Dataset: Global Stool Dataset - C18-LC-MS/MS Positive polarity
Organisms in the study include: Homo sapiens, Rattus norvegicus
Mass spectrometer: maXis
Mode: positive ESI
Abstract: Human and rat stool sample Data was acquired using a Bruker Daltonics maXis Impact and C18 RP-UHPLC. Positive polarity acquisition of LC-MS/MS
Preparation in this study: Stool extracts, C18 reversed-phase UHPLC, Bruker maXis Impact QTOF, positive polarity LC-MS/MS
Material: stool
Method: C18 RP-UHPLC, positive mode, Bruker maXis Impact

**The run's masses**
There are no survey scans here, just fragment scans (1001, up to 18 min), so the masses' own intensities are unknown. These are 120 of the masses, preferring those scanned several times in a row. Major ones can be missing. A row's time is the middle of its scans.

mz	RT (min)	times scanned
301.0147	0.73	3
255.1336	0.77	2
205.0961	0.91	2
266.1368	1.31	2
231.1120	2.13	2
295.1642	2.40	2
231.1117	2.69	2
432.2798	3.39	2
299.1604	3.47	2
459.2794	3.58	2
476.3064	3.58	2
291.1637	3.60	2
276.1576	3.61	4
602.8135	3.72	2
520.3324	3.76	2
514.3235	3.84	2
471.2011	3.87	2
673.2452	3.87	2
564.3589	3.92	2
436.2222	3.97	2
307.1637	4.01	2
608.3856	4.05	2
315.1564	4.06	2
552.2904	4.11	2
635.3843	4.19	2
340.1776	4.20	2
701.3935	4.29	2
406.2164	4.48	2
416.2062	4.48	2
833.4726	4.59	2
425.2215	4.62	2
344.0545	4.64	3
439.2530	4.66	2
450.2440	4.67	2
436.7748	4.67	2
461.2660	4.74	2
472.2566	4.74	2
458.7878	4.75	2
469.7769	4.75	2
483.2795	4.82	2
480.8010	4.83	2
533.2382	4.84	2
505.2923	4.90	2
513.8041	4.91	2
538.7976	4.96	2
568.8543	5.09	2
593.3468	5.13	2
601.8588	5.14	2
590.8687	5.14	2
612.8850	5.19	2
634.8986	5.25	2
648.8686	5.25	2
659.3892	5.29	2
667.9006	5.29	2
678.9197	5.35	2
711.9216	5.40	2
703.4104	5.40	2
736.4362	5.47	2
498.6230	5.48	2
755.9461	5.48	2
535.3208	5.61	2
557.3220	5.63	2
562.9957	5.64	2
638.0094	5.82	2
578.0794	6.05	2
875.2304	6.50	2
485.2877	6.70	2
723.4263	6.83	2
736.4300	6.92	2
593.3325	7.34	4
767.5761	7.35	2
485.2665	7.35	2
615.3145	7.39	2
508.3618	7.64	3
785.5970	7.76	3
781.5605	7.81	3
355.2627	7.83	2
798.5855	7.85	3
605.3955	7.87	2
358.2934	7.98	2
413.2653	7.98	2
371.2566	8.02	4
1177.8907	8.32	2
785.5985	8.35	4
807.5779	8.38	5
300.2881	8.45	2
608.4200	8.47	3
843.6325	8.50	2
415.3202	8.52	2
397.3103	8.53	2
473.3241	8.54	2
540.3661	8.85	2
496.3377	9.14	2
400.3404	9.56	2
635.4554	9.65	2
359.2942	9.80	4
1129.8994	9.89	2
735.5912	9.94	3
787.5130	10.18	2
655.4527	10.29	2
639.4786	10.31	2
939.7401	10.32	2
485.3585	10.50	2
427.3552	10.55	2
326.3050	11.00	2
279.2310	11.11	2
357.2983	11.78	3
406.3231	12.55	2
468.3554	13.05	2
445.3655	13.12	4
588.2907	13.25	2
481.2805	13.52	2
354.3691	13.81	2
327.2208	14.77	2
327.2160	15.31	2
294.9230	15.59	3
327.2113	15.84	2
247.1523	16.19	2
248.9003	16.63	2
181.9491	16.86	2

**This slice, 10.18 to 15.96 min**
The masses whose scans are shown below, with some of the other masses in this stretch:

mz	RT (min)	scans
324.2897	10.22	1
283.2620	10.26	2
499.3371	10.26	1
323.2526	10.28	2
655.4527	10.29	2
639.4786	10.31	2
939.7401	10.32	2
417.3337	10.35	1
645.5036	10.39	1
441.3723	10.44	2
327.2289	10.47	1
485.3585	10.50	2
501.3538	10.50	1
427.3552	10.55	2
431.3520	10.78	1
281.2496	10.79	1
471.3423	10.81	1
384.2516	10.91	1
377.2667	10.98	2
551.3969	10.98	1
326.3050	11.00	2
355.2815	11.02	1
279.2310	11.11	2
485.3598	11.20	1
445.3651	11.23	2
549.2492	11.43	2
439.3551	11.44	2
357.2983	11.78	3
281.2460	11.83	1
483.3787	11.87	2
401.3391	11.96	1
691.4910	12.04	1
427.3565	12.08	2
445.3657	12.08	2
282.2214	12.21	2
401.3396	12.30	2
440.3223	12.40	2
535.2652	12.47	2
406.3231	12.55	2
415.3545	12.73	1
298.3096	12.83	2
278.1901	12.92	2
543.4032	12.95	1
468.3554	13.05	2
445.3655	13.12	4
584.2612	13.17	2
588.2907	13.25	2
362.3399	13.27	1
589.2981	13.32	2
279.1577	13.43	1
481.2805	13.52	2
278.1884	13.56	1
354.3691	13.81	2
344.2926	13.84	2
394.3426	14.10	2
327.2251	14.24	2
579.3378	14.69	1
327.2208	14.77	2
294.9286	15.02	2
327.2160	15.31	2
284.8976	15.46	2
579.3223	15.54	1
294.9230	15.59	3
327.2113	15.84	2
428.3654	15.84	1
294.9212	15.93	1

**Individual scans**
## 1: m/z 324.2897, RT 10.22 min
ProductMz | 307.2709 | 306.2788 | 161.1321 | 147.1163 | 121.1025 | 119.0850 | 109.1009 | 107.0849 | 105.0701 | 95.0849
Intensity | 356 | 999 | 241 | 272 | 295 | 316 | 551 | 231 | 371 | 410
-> Tentatively the lipid NAE 18:2 (C20H37NO2, [M+H]+).
Annotated peaks: 95.0849 C7H11+; 105.0701 C8H9+; 107.0849 C8H11+; 109.1009 C8H13+; 119.0850 C9H11+; 147.1163 C11H15+; 161.1321 C12H17+; 306.2788 C20H36NO+

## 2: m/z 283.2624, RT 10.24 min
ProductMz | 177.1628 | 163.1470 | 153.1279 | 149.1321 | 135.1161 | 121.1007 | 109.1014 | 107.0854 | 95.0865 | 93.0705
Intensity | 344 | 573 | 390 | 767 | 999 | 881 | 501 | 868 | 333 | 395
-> Likely formula C18H34O2 ([M+H]+, ion C18H35O2+).
Annotated peaks: 93.0705 C7H9+; 95.0865 C7H11+; 107.0854 C8H11+; 109.1014 C8H13+; 121.1007 C9H13+; 135.1161 C10H15+; 149.1321 C11H17+; 153.1279 C10H17O+

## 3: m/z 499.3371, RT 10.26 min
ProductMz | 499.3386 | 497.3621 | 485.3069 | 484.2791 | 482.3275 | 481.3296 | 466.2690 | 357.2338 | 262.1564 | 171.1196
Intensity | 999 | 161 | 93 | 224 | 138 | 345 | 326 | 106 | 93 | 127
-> Best ion formula, uncertain: C29H48NaO5+. This scan alone may not settle the call.

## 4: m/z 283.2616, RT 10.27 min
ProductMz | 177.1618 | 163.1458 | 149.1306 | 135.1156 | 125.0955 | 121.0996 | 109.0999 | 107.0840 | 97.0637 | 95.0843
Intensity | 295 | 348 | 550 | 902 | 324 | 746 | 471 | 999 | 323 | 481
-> Best ion formula, uncertain: C18H35O2+. Another ion of the same compound would help confirm this.
Annotated peaks: 95.0843 C7H11+; 97.0637 C6H9O+; 107.0840 C8H11+; 109.0999 C8H13+; 121.0996 C9H13+; 125.0955 C8H13O+; 135.1156 C10H15+; 149.1306 C11H17+

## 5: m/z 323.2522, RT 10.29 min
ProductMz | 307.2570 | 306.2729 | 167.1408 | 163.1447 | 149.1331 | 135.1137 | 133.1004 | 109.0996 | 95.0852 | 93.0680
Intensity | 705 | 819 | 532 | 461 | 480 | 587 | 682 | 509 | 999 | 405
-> Best ion formula, uncertain: C18H36NaO3+. This scan alone may not settle the call.
Annotated peaks: 95.0852 C7H11+; 133.1004 C10H13+; 149.1331 C11H17+; 167.1408 C9H20NaO+
Possible structures for C18H36O3 [M+Na]+ (probability): 18-hydroxyoctadecanoic acid, O=C(O)CCCCCCCCCCCCCCCCCO: 15%; 10(S)-Hydroxyoctadecanoic acid, CCCCCCCCC(O)CCCCCCCCC(=O)O: 7%; 9-hydroxy-octadecanoate, CCCCCCCCCC(O)CCCCCCCC(=O)O: 3%; not listed: 75%

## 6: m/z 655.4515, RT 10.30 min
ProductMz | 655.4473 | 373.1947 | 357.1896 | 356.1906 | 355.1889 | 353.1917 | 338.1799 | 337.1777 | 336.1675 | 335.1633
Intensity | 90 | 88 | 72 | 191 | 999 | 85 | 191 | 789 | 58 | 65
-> Tentative formulas, best first: C35H63N2O9+, score 0.26.

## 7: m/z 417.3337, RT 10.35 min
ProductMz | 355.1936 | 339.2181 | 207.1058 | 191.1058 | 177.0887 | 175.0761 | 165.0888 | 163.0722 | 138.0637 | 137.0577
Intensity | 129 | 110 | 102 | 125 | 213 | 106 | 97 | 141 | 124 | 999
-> Best ion formula, uncertain: C27H45O3+.
Annotated peaks: 137.0577 C8H9O2+; 175.0761 C11H11O2+; 177.0887 C11H13O2+; 191.1058 C12H15O2+

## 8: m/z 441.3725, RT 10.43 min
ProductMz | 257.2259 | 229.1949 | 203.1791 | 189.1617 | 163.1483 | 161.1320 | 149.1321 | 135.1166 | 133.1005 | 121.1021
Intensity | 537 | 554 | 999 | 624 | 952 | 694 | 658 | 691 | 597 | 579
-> Level 2: Soyaspongenol C | C30H48O2 | [M+H]+ | CC1(C)C=CC2(C)CCC3(C)C(=CCC4C5(C)CCC(O)C(C)(CO)C5CCC43C)C2C1 No standard was run, so an isomer is possible.
Annotated peaks: 121.1021 C9H13+; 133.1005 C10H13+; 135.1166 C10H15+; 149.1321 C11H17+; 161.1320 C12H17+; 163.1483 C12H19+; 189.1617 C14H21+; 203.1791 C15H23+; 229.1949 C17H25+; 257.2259 C19H29+

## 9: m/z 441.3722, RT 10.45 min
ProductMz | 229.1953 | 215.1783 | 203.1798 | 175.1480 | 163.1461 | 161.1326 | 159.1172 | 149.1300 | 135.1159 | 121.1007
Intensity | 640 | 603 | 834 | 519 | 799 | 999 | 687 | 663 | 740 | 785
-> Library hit: Soyaspongenol C; C30H48O2; [M+H]+; CC1(C)C=CC2(C)CCC3(C)C(=CCC4C5(C)CCC(O)C(C)(CO)C5CCC43C)C2C1. No standard was run, so an isomer is possible.
Annotated peaks: 121.1007 C9H13+; 135.1159 C10H15+; 159.1172 C12H15+; 161.1326 C12H17+; 163.1461 C12H19+; 175.1480 C13H19+; 203.1798 C15H23+; 215.1783 C16H23+; 229.1953 C17H25+

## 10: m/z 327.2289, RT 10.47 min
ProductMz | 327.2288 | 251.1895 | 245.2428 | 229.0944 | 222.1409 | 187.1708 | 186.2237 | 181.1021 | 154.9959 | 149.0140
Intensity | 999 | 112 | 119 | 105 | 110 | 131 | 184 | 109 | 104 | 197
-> Best ion formula, uncertain: C20H32NaO2+. This scan alone may not settle the call.

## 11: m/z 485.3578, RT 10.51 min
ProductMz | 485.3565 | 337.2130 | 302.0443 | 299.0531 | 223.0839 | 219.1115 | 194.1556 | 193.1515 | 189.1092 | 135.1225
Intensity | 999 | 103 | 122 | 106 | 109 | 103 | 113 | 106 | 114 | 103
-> Best ion formula, uncertain: C31H49O4+. This scan alone may not settle the call.

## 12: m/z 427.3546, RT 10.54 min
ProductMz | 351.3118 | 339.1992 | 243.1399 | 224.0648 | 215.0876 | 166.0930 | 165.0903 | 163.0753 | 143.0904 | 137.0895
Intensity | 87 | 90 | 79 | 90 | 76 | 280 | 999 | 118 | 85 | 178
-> Likely formula C29H46O2 ([M+H]+, ion C29H47O2+). This scan alone may not settle the call.
Annotated peaks: 163.0753 C10H11O2+; 165.0903 C10H13O2+
Possible structures for C29H46O2 [M+H]+ (probability): Cc1c(C)c2c(c(C)c1O)CCC(C)(CCCC(C)CC=CC(C)C=CCC(C)C)O2: 8%; CC(C)=CCCC(C)=CCCC(C)CCCC1(C)CCc2c(C)c(O)c(C)c(C)c2O1: 5%; not listed: 87%

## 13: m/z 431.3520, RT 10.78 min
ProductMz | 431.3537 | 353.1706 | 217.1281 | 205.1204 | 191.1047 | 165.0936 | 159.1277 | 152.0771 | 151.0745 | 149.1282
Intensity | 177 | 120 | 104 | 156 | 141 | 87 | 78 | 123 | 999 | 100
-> Best ion formula, uncertain: C28H47O3+.
Annotated peaks: 151.0745 C9H11O2+; 191.1047 C12H15O2+; 205.1204 C13H17O2+; 431.3537 C28H47O3+ precursor

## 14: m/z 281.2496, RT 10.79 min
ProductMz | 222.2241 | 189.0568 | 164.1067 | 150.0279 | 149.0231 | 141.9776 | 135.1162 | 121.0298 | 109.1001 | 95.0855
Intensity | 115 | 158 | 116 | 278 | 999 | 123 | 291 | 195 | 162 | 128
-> Best ion formula, uncertain: C18H33O2+. This scan alone may not settle the call. Some main peaks are unassigned, so the spectrum may be mixed.

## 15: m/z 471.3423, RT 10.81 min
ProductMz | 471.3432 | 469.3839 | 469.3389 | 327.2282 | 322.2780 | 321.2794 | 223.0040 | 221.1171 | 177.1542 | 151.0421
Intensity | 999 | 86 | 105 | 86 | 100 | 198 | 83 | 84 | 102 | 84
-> Best ion formula, uncertain: C30H47O4+. This scan alone may not settle the call.

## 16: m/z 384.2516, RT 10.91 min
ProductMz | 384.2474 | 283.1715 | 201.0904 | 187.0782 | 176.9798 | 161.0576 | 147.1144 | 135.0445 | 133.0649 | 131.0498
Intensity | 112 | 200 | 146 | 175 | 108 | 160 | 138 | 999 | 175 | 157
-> Ion formula C24H34NO3+; adduct and structure open.
Annotated peaks: 131.0498 C9H7O+; 133.0649 C9H9O+; 135.0445 C8H7O2+; 161.0576 C10H9O2+; 201.0904 C13H13O2+; 384.2474 C24H34NO3+ precursor

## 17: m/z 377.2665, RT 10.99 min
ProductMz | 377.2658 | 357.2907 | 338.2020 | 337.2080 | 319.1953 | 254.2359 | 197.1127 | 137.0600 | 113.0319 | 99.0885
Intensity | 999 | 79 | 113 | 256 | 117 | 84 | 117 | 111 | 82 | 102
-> Best ion formula, uncertain: C21H38NaO4+. Another ion of the same compound would help confirm this.

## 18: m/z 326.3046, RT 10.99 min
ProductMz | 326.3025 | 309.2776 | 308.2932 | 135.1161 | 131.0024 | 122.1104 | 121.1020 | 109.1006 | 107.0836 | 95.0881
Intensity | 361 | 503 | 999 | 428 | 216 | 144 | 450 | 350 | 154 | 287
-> Ion formula C20H40NO2+; adduct and structure open.
Annotated peaks: 107.0836 C8H11+; 109.1006 C8H13+; 121.1020 C9H13+; 135.1161 C10H15+; 308.2932 C20H38NO+; 309.2776 C20H37O2+; 326.3025 C20H40NO2+ precursor

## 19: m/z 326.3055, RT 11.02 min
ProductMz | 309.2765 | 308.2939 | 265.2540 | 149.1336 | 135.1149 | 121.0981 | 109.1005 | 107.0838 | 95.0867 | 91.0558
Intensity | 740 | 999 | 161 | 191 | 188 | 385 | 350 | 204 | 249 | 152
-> Ion formula C20H40NO2+; adduct and structure open.
Annotated peaks: 107.0838 C8H11+; 109.1005 C8H13+; 135.1149 C10H15+; 265.2540 C18H33O+; 308.2939 C20H38NO+; 309.2765 C20H37O2+

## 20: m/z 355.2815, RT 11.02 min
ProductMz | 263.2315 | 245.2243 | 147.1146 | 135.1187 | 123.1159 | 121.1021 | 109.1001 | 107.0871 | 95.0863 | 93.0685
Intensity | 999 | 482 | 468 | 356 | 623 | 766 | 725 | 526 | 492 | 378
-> Best ion formula, uncertain: C21H39O4+.
Annotated peaks: 93.0685 C7H9+; 95.0863 C7H11+; 109.1001 C8H13+; 121.1021 C9H13+; 123.1159 C9H15+; 245.2243 C18H29+

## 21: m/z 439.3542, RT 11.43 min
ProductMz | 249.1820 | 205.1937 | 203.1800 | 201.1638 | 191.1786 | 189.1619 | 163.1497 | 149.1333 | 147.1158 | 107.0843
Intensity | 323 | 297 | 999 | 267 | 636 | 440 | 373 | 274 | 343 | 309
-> Ion formula C30H47O2+; adduct and structure open.
Annotated peaks: 107.0843 C8H11+; 147.1158 C11H15+; 149.1333 C11H17+; 189.1619 C14H21+; 191.1786 C14H23+; 201.1638 C15H21+; 203.1800 C15H23+; 205.1937 C15H25+; 249.1820 C16H25O2+

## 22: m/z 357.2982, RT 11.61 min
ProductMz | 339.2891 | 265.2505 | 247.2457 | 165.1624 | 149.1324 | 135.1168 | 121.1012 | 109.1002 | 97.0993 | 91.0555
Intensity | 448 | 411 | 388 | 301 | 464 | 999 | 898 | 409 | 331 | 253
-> Ion formula C21H41O4+; adduct and structure open.
Annotated peaks: 97.0993 C7H13+; 109.1002 C8H13+; 121.1012 C9H13+; 135.1168 C10H15+; 149.1324 C11H17+; 165.1624 C12H21+; 265.2505 C18H33O+; 339.2891 C21H39O3+

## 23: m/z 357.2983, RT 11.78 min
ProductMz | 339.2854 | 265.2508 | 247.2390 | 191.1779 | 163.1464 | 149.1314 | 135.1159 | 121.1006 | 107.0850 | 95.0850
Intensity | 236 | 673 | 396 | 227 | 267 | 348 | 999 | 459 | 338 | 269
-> Level 3: C21H40O4 | [M+H]+ | MG 18:1 or isomer.
Annotated peaks: 95.0850 C7H11+; 107.0850 C8H11+; 121.1006 C9H13+; 135.1159 C10H15+; 149.1314 C11H17+; 163.1464 C12H19+; 191.1779 C14H23+; 247.2390 C18H31+; 265.2508 C18H33O+; 339.2854 C21H39O3+

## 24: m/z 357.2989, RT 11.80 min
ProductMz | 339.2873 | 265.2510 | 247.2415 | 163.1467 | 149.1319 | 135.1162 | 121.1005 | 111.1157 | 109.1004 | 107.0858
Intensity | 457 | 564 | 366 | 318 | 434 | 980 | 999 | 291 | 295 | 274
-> [M+H]+ of C21H40O4. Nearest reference: MG 18:1; the fit is partial.
Annotated peaks: 107.0858 C8H11+; 109.1004 C8H13+; 111.1157 C8H15+; 121.1005 C9H13+; 135.1162 C10H15+; 149.1319 C11H17+; 163.1467 C12H19+; 247.2415 C18H31+; 265.2510 C18H33O+; 339.2873 C21H39O3+

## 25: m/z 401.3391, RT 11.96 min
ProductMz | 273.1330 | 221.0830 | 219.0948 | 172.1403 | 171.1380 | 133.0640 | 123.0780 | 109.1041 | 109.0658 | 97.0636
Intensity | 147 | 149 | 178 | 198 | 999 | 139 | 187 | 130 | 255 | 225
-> Low-mass fragments fit 109.0658 C7H9O+. Tentative formulas, best first: C27H45O2+, score 0.28.

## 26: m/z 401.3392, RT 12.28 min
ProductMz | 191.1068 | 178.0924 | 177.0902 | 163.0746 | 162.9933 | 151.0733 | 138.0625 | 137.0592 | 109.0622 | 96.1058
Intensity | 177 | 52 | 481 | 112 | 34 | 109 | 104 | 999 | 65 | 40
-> Ion formula C27H45O2+; adduct and structure open.
Annotated peaks: 137.0592 C8H9O2+; 151.0733 C9H11O2+; 163.0746 C10H11O2+; 177.0902 C11H13O2+; 191.1068 C12H15O2+

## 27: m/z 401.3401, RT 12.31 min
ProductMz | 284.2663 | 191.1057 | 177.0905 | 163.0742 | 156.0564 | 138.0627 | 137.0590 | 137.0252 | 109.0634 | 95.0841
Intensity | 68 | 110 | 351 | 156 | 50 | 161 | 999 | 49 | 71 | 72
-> Ion formula C27H45O2+; adduct and structure open.
Annotated peaks: 95.0841 C7H11+; 109.0634 C7H9O+; 137.0590 C8H9O2+; 163.0742 C10H11O2+; 177.0905 C11H13O2+; 191.1057 C12H15O2+

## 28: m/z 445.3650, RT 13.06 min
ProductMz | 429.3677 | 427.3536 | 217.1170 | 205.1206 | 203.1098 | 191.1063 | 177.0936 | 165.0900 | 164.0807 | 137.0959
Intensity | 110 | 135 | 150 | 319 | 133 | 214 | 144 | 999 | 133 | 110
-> Ion formula C29H49O3+; adduct and structure open.
Annotated peaks: 137.0959 C9H13O+; 165.0900 C10H13O2+; 191.1063 C12H15O2+; 205.1206 C13H17O2+; 427.3536 C29H47O2+

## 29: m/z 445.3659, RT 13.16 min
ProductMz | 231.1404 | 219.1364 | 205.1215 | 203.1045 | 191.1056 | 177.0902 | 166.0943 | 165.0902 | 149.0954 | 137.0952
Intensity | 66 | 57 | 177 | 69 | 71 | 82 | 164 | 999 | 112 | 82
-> Ion formula C29H49O3+; adduct and structure open. Class: Prenol lipids.
Annotated peaks: 137.0952 C9H13O+; 149.0954 C10H13O+; 165.0902 C10H13O2+; 177.0902 C11H13O2+; 191.1056 C12H15O2+; 203.1045 C13H15O2+; 205.1215 C13H17O2+; 219.1364 C14H19O2+
Possible structures for C29H48O3 [M+H]+ (probability): Cc1c(C)c2c(c(C)c1O)CC(=O)C(C)(CCCC(C)CCCC(C)CCCC(C)C)O2: 7%; Cc1c(C)c2c(c(C)c1O)CCC(C)(CCCC(C)CCCC(C)CCCC(C)C=O)O2 (in silico): 5%; not listed: 88%

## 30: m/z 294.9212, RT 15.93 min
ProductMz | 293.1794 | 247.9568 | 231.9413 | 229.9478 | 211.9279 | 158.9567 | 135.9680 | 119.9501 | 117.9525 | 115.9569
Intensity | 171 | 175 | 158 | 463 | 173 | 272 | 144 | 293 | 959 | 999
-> Likely inorganic or metal-containing ion.

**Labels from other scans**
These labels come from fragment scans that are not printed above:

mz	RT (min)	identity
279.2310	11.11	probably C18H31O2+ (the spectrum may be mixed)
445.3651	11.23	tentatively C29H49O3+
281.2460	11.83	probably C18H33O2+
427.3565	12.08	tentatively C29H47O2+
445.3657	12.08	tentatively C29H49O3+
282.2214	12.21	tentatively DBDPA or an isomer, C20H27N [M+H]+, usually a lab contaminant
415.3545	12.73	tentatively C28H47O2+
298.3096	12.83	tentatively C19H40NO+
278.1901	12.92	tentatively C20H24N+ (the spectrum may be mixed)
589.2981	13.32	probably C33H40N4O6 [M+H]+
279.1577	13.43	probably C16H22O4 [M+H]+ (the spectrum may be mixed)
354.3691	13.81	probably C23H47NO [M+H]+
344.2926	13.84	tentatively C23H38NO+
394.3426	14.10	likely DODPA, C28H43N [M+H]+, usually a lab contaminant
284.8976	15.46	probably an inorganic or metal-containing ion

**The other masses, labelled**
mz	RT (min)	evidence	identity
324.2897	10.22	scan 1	tentatively NAE 18:2, C20H37NO2 [M+H]+
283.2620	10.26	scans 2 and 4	probably C18H34O2 [M+H]+
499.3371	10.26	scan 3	tentatively C29H48NaO5+
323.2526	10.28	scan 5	tentatively C18H36NaO3+
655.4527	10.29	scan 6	no label
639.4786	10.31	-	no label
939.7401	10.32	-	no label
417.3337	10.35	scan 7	tentatively C27H45O3+
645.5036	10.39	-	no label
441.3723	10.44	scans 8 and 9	putatively Soyaspongenol C, C30H48O2 [M+H]+
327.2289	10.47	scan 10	tentatively C20H32NaO2+
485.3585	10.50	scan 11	tentatively C31H49O4+
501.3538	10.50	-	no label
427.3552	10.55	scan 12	probably C29H46O2 [M+H]+
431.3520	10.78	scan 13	tentatively C28H47O3+
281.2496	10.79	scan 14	tentatively C18H33O2+ (the spectrum may be mixed)
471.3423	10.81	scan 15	tentatively C30H47O4+
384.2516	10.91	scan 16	C24H34NO3+
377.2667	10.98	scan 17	tentatively C21H38NaO4+
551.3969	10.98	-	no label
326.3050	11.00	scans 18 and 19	C20H40NO2+
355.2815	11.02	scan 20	tentatively C21H39O4+
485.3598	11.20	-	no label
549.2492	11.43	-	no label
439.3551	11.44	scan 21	C30H47O2+
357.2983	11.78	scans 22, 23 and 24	tentatively MG 18:1 or an isomer, C21H40O4 [M+H]+
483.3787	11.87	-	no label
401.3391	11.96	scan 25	no label
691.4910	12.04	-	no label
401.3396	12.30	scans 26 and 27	C27H45O2+
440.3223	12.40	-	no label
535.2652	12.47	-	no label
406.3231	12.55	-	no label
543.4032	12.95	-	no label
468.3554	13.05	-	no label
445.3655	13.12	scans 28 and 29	C29H49O3+
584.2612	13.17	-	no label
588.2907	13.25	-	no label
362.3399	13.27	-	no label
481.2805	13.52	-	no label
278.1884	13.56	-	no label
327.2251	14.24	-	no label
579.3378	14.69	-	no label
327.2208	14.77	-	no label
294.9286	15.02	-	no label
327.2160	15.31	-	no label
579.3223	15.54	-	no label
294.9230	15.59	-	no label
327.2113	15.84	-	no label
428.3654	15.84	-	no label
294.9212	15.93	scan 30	probably an inorganic or metal-containing ion